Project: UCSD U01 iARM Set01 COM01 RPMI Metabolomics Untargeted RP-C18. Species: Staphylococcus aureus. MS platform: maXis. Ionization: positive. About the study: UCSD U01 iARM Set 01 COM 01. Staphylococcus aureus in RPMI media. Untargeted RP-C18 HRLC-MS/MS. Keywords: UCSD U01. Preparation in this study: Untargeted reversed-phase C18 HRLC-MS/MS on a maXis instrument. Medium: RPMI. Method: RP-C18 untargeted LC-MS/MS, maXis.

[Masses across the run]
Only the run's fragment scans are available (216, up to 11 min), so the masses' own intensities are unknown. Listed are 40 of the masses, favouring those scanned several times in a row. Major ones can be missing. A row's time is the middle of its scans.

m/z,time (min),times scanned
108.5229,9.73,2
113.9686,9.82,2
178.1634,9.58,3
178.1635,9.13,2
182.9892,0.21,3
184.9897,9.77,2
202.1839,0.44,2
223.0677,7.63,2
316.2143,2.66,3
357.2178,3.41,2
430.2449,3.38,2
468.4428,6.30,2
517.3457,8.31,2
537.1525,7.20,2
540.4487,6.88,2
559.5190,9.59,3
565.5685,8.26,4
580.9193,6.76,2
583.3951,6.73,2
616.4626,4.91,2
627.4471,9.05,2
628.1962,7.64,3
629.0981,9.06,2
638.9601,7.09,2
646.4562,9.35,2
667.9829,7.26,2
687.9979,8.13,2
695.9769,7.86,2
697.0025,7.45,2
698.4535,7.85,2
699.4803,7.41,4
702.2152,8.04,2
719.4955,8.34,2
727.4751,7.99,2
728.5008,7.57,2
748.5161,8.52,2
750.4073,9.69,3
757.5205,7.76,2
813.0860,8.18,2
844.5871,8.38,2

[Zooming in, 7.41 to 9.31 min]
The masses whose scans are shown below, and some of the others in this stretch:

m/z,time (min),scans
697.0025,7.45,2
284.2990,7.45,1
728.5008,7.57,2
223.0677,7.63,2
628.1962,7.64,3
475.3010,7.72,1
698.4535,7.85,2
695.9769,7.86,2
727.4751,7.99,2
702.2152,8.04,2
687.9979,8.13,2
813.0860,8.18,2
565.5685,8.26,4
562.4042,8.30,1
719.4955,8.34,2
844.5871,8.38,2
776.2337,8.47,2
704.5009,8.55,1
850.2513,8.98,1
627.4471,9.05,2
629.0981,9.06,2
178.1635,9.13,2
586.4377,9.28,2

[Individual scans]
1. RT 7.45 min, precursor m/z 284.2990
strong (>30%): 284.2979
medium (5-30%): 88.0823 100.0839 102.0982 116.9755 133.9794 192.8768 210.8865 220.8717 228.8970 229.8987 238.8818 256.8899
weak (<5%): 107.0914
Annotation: Reads as inorganic or metal-containing ion. (p = 0.80)

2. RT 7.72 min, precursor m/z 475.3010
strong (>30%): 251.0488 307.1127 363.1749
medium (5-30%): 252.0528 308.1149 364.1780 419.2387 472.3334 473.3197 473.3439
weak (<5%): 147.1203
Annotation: Likely formula C28H43O4P ([M+H]+, ion C28H44O4P+). (p = 0.90). Likely class: Organic phosphoric acids and derivatives.
Assigned peaks: 307.1127 C16H20O4P+ | 363.1749 C20H28O4P+ | 419.2387 C24H36O4P+ (C4H8 lost)

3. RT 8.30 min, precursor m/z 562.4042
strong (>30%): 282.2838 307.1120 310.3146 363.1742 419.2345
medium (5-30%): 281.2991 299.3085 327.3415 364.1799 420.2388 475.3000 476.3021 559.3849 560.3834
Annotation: Tentative composition C33H57NO4P+.

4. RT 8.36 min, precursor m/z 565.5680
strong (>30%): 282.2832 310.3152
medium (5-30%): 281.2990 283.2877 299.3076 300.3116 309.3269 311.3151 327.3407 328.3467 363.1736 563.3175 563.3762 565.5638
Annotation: Tentative composition C36H73N2O2+. This spectrum alone may not be enough to confirm it. Some main peaks are unassigned, so the spectrum may be mixed.

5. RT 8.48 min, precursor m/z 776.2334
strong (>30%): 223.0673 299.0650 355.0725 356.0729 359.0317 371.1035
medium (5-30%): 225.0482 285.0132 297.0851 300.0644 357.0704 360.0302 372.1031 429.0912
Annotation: Reads as siloxane background ion. (p = 0.95)

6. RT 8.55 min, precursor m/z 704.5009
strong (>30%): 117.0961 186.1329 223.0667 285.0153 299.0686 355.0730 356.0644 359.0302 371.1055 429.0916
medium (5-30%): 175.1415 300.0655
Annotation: Reads as siloxane background ion. This scan alone may not settle the call. (p = 0.91)

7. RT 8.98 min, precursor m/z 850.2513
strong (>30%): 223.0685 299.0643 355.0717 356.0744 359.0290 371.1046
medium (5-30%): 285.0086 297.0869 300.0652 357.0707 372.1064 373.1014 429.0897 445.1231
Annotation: Reads as siloxane background ion. (p = 0.95)

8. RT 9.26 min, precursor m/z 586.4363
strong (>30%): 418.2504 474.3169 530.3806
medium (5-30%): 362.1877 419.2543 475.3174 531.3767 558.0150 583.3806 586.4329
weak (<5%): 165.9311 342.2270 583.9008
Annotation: Likely formula C36H60NO3P ([M+H]+, ion C36H61NO3P+). (p = 0.81). Likely class: Benzene and substituted derivatives.
Chance of each structure for C36H60NO3P [M+H]+: CCCCN(CCCC)P(=O)(Oc1ccc(C(C)(C)C)cc1C(C)(C)C)Oc1ccc(C(C)(C)C)cc1C(C)(C)C (in silico) 11% | CC(C)(C)c1cc(C(C)(C)C)c(OP(N)(=O)Oc2c(C(C)(C)C)cc(C(C)(C)C)cc2C(C)(C)C)c(C(C)(C)C)c1 (in silico) 3% | other 86%
Assigned peaks: 362.1877 C20H29NO3P+ | 418.2504 C24H37NO3P+ | 474.3169 C28H45NO3P+ | 530.3806 C32H53NO3P+ (C4H8 lost) | 586.4329 C36H61NO3P+ precursor

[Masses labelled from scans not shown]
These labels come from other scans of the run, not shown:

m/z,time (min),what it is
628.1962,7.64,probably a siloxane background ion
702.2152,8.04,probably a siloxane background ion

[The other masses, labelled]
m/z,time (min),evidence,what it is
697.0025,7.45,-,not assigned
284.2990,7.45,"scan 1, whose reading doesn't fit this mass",not assigned
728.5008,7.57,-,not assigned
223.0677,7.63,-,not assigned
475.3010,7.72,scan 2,probably C28H43O4P [M+H]+
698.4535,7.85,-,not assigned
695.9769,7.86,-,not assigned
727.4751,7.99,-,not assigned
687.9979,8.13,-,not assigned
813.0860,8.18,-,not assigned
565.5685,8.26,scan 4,tentatively C36H73N2O2+ (the spectrum may be mixed)
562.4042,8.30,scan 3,tentatively C33H57NO4P+
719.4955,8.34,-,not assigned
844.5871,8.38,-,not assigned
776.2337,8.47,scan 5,probably a siloxane background ion
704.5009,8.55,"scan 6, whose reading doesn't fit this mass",not assigned
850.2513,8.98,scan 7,probably a siloxane background ion
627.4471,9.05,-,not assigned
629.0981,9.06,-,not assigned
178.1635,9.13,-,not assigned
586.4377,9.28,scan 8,probably C36H60NO3P [M+H]+